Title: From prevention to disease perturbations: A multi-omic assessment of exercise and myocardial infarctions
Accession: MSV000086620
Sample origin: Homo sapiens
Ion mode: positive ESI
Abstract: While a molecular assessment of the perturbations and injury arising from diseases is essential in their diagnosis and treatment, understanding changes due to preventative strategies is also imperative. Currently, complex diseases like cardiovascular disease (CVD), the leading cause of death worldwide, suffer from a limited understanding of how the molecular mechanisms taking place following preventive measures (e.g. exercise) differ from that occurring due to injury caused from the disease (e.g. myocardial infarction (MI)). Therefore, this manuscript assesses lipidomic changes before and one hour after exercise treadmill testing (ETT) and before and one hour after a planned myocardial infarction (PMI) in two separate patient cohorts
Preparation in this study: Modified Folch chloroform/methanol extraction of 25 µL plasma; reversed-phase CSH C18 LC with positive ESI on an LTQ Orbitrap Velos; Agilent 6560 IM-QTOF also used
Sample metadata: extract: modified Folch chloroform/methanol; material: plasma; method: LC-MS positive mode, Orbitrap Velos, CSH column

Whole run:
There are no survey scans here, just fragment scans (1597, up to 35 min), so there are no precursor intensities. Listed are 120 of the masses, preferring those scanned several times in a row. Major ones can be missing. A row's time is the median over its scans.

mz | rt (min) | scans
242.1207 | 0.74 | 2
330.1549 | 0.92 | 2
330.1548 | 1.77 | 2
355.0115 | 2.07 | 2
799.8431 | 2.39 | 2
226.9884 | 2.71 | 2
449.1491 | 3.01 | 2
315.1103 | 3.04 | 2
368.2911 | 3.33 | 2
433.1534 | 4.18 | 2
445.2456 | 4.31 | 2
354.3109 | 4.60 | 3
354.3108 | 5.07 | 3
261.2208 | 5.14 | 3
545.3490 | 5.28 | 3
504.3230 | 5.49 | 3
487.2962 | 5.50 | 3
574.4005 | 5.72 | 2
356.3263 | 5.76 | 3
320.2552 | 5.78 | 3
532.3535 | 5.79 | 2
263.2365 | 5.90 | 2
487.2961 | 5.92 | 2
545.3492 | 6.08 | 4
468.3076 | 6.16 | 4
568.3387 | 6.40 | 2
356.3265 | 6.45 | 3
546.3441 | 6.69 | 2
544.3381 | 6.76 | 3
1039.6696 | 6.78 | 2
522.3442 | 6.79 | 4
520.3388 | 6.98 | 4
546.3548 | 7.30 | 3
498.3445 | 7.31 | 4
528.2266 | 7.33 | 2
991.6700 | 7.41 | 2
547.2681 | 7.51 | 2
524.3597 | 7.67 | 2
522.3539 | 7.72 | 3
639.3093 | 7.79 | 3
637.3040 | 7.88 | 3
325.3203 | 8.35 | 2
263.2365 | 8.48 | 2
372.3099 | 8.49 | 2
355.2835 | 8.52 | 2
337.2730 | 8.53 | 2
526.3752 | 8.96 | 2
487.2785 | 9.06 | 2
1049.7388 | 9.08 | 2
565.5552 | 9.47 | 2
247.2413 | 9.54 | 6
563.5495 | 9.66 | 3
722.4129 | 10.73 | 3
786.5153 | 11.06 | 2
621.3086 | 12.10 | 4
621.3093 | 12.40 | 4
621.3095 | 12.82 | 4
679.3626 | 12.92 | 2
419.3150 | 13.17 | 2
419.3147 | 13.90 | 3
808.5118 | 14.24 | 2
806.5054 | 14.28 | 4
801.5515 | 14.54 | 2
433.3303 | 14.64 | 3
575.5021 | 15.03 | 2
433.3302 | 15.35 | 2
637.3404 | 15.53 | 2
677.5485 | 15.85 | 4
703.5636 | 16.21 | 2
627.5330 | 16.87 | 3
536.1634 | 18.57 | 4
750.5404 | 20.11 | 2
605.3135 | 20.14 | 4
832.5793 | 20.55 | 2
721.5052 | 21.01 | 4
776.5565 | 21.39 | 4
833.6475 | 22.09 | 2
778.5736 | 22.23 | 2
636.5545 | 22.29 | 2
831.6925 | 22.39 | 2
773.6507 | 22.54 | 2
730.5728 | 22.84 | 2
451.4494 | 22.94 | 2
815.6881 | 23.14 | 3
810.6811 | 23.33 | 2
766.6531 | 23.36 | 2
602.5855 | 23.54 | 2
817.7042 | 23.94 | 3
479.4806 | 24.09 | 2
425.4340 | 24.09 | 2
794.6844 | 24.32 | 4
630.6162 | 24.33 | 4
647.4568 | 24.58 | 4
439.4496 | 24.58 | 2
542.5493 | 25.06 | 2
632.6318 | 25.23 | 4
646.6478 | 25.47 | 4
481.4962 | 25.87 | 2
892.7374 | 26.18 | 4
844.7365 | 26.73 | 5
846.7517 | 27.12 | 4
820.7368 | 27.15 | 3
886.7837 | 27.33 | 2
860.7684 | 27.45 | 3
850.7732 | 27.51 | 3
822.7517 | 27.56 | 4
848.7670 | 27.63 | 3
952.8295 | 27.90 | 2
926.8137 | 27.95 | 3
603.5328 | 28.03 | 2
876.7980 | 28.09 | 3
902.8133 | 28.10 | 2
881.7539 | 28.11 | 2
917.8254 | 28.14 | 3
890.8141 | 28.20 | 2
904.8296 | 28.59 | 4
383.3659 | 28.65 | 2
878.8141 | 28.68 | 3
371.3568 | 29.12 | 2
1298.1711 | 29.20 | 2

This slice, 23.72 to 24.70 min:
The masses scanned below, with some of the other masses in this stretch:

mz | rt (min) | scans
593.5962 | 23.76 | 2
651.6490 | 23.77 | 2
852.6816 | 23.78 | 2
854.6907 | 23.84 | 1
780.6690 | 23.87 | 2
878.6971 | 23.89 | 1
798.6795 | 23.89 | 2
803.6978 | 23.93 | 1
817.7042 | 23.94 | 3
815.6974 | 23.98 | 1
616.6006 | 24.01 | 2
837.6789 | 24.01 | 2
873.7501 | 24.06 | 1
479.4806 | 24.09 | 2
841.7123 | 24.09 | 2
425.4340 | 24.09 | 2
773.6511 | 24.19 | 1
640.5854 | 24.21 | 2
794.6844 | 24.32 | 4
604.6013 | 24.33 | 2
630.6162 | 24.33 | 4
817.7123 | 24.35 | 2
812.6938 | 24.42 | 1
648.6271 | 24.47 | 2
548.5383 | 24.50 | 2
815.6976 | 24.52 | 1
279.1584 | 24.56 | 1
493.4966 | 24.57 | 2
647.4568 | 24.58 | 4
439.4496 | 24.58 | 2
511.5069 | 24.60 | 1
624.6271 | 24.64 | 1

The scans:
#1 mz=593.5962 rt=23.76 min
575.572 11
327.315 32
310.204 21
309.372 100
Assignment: Best ion formula, uncertain: C38H77N2O2+. This scan alone may not settle the call. Much of the strong signal is not assigned to this ion.

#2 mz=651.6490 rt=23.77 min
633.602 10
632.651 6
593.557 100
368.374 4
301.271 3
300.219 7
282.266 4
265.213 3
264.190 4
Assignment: Reads as inorganic or metal-containing ion. This scan alone may not settle the call. (p = 0.78)

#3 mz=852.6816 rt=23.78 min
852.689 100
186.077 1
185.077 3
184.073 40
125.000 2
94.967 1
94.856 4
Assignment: ether phosphatidylcholine; PC O-42:4; C50H94NO7P; [M+H]+.
Peak assignments:
184.073 C5H15NO4P+
852.689 C50H95NO7P+ precursor

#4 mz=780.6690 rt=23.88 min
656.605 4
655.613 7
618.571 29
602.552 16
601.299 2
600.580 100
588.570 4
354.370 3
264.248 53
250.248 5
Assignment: Composition C47H90NO7+; not identified further. This scan alone may not settle the call.

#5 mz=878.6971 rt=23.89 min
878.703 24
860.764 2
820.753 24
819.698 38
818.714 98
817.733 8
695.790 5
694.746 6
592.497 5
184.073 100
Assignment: ether phosphatidylcholine; PC O-44:5; C52H96NO7P; [M+H]+.
Peak assignments:
184.073 C5H15NO4P+
819.698 C51H96O5P+
878.703 C52H97NO7P+ precursor

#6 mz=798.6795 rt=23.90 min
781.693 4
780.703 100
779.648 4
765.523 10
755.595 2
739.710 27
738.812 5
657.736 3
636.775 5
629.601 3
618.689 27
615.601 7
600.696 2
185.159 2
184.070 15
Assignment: Composition C47H92NO8+; not identified further. This scan alone may not settle the call.

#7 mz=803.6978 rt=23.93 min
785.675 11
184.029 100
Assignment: Tentatively the lipid SM 41:0;O2 (C46H95N2O6P, [M+H]+). This scan alone may not settle the call. (p = 0.60).
Peak assignments:
184.029 C8H9O3P+•

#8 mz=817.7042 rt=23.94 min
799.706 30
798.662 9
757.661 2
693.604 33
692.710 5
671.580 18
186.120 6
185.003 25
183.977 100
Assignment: Composition C47H96N2O6P+; not identified further. What was isolated is the M+2 isotope of that ion.

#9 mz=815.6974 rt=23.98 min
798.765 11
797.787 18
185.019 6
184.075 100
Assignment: Likely formula C47H95N2O6P ([M+H]+, ion C47H96N2O6P+). (p = 0.91).
Peak assignments:
184.075 C12H10NO+

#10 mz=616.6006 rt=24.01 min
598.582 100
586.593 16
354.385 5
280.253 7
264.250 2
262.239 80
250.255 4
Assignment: Composition C41H78NO2+; not identified further. This scan alone may not settle the call.

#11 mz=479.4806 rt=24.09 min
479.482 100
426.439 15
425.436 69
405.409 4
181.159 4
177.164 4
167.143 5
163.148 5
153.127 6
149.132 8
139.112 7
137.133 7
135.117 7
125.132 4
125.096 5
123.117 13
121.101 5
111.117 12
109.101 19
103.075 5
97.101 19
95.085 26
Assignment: Best ion formula, uncertain: C32H63O2+. (p = 0.58).
Peak assignments:
95.085 C7H11+
97.101 C7H13+
103.075 C5H11O2+
109.101 C8H13+
111.117 C8H15+
121.101 C9H13+
123.117 C9H15+
125.096 C8H13O+
125.132 C9H17+
135.117 C10H15+
137.133 C10H17+
139.112 C9H15O+
149.132 C11H17+
153.127 C10H17O+
163.148 C12H19+
167.143 C11H19O+
177.164 C13H21+
181.159 C12H21O+
405.409 C28H53O+
425.436 C28H57O2+
479.482 C32H63O2+ precursor

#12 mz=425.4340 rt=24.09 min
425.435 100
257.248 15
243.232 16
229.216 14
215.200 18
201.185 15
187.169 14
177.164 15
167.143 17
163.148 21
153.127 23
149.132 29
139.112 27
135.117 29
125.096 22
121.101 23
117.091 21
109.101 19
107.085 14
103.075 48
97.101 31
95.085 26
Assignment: Composition C28H57O2+; not identified further. (p = 0.98).
Peak assignments:
95.085 C7H11+
97.101 C7H13+
103.075 C5H11O2+
107.085 C8H11+
109.101 C8H13+
117.091 C6H13O2+
121.101 C9H13+
125.096 C8H13O+
135.117 C10H15+
139.112 C9H15O+
149.132 C11H17+
153.127 C10H17O+
163.148 C12H19+
167.143 C11H19O+
177.164 C13H21+
187.169 C11H23O2+
201.185 C12H25O2+
215.200 C13H27O2+
229.216 C14H29O2+
243.232 C15H31O2+
257.248 C16H33O2+
425.435 C28H57O2+ precursor

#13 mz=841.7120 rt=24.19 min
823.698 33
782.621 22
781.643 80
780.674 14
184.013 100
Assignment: Best ion formula, uncertain: C49H98N2O6P+. This scan alone may not settle the call.

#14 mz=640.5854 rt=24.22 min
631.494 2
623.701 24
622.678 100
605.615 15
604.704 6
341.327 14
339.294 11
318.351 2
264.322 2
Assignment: Best ion formula, uncertain: C39H78NO5+. Much of the strong signal is not assigned to this ion.

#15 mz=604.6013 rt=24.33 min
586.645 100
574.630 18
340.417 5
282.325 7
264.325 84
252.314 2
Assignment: Composition C40H78NO2+; not identified further. This scan alone may not settle the call. Much of the strong signal is not assigned to this ion.

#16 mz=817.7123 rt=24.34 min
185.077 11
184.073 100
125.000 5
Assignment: Likely formula C47H97N2O6P ([M+H]+, ion C47H98N2O6P+). (p = 0.89). Likely class: Sphingolipids.
Peak assignments:
125.000 C2H6O4P+
184.073 C5H15NO4P+

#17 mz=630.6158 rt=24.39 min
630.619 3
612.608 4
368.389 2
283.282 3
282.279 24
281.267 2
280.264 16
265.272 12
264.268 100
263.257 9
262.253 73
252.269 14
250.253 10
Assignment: [M+H-H2O]+ of Cer 42:2;O2, C42H81NO3 (rule-based lipid annotation).
Peak assignments:
250.253 C17H32N+
252.269 C17H34N+
262.253 C18H32N+
264.268 C18H34N+
280.264 C18H34NO+
282.279 C18H36NO+
630.619 C42H80NO2+ precursor

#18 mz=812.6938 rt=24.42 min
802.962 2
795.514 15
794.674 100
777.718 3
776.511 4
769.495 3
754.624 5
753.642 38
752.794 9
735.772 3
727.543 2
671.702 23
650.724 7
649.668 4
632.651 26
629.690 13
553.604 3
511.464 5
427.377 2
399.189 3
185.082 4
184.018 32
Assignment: Best ion formula, uncertain: C48H94NO8+. This scan alone may not settle the call.

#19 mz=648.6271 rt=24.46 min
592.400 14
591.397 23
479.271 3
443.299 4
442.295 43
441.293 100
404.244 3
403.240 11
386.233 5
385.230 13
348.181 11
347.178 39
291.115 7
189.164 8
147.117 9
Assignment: Composition C42H82NO3+; not identified further. This scan alone may not settle the call.

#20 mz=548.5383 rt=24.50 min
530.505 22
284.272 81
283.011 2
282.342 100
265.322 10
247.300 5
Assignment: Composition C36H70NO2+; not identified further. This scan alone may not settle the call. Much of the strong signal is not assigned to this ion.

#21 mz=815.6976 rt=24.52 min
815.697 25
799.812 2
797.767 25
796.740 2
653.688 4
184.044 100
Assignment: Likely the lipid SM 42:1;O2 (C47H95N2O6P, [M+H]+). (p = 0.71)

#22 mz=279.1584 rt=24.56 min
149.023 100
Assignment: Likely formula C16H22O4 ([M+H]+, ion C16H23O4+). (p = 0.81). Likely class: Benzene and substituted derivatives. This scan alone may not settle the call.
Peak assignments:
149.023 C8H5O3+
Structure candidates for C16H22O4 [M+H]+, most likely first:
Dibutyl phthalate, CCCCOC(=O)c1ccccc1C(=O)OCCCC (25%)
Diisobutyl phthalate, CC(C)COC(=O)c1ccccc1C(=O)OCC(C)C (7%)
Octyl hydrogen phthalate, CCCCCCCCOC(=O)c1ccccc1C(=O)O (5%)
not listed (63%)

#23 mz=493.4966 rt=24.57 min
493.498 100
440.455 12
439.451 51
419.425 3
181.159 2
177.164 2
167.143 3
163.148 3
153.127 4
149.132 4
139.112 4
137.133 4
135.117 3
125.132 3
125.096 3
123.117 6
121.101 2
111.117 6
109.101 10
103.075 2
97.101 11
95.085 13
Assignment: Best ion formula, uncertain: C33H65O2+. This scan alone may not settle the call. (p = 0.72).
Peak assignments:
95.085 C7H11+
97.101 C7H13+
103.075 C5H11O2+
109.101 C8H13+
111.117 C8H15+
121.101 C9H13+
123.117 C9H15+
125.096 C8H13O+
125.132 C9H17+
135.117 C10H15+
137.133 C10H17+
139.112 C9H15O+
149.132 C11H17+
153.127 C10H17O+
163.148 C12H19+
167.143 C11H19O+
177.164 C13H21+
181.159 C12H21O+
419.425 C29H55O+
439.451 C29H59O2+
493.498 C33H65O2+ precursor

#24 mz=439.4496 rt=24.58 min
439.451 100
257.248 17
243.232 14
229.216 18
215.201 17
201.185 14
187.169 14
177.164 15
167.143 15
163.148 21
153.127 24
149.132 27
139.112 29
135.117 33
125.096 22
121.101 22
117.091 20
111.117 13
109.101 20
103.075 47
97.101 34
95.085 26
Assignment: Composition C29H59O2+; not identified further. (p = 0.95). Likely class: Fatty Acyls.
Peak assignments:
95.085 C7H11+
97.101 C7H13+
103.075 C5H11O2+
109.101 C8H13+
111.117 C8H15+
117.091 C6H13O2+
121.101 C9H13+
125.096 C8H13O+
135.117 C10H15+
139.112 C9H15O+
149.132 C11H17+
153.127 C10H17O+
163.148 C12H19+
167.143 C11H19O+
177.164 C13H21+
187.169 C11H23O2+
201.185 C12H25O2+
215.201 C13H27O2+
229.216 C14H29O2+
243.232 C15H31O2+
257.248 C16H33O2+
439.451 C29H59O2+ precursor

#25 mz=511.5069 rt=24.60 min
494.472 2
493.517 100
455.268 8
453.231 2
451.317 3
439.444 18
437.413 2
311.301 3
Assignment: Best ion formula, uncertain: C33H67O3+. This scan alone may not settle the call. Much of the strong signal is not assigned to this ion.

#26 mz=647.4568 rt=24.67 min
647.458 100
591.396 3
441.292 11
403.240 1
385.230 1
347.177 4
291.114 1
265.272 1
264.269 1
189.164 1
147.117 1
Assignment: Likely formula C42H63O3P ([M+H]+, ion C42H64O3P+). (p = 0.96).
Peak assignments:
147.117 C11H15+
189.164 C14H21+
291.114 C16H20O3P+
347.177 C20H28O3P+
403.240 C24H36O3P+
591.396 C38H56O3P+
647.458 C42H64O3P+ precursor
Structure candidates for C42H63O3P [M+H]+, most likely first:
Irgafos 168, CC(C)(C)c1ccc(OP(Oc2ccc(C(C)(C)C)cc2C(C)(C)C)Oc2ccc(C(C)(C)C)cc2C(C)(C)C)c(C(C)(C)C)c1 (42%)
tris(3,5-ditert-butylphenyl) phosphite, CC(C)(C)c1cc(OP(Oc2cc(C(C)(C)C)cc(C(C)(C)C)c2)Oc2cc(C(C)(C)C)cc(C(C)(C)C)c2)cc(C(C)(C)C)c1 (3%)
not listed (55%)

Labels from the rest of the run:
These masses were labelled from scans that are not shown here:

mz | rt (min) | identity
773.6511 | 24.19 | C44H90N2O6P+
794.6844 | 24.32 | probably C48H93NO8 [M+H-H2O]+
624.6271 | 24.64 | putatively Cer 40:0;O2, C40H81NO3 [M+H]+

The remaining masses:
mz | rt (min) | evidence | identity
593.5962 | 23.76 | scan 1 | tentatively C38H77N2O2+ (the spectrum may be mixed)
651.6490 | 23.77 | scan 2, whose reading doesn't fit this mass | not assigned
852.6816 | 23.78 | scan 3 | PC O-42:4, C50H94NO7P [M+H]+
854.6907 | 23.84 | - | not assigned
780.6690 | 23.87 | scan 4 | probably C47H90NO7+
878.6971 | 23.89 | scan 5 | PC O-44:5, C52H96NO7P [M+H]+
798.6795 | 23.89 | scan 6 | probably C47H92NO8+
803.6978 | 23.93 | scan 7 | tentatively SM 41:0;O2, C46H95N2O6P [M+H]+
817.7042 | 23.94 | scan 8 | perhaps an isotope peak of C47H96N2O6P+
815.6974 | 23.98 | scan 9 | probably C47H95N2O6P [M+H]+
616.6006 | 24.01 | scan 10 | probably C41H78NO2+
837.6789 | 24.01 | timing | probably [M+Na]+ of the molecule that gives 815.6974 (C47H95N2O6P)
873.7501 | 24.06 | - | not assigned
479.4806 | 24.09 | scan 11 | tentatively C32H63O2+
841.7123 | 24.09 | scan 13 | tentatively C49H98N2O6P+
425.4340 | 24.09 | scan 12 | C28H57O2+
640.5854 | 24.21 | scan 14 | tentatively C39H78NO5+ (the spectrum may be mixed)
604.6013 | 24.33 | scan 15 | probably C40H78NO2+ (the spectrum may be mixed)
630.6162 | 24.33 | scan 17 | Cer 42:2;O2, C42H81NO3 [M+H-H2O]+
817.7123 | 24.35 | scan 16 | probably C47H97N2O6P [M+H]+
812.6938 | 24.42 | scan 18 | tentatively C48H94NO8+
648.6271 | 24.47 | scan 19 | probably C42H82NO3+
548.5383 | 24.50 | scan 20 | probably C36H70NO2+ (the spectrum may be mixed)
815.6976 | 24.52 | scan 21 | likely SM 42:1;O2, C47H95N2O6P [M+H]+
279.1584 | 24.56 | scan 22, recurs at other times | probably C16H22O4 [M+H]+ (perhaps background, or a peak's tail)
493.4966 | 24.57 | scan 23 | tentatively C33H65O2+
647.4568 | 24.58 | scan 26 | probably C42H63O3P [M+H]+
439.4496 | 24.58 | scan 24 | C29H59O2+
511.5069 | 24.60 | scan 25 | tentatively C33H67O3+ (the spectrum may be mixed)

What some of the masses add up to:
- At 23.98 min, 2 masses probably come from one molecule, C47H95N2O6P: 815.6974 [M+H]+ and 837.6789 [M+Na]+.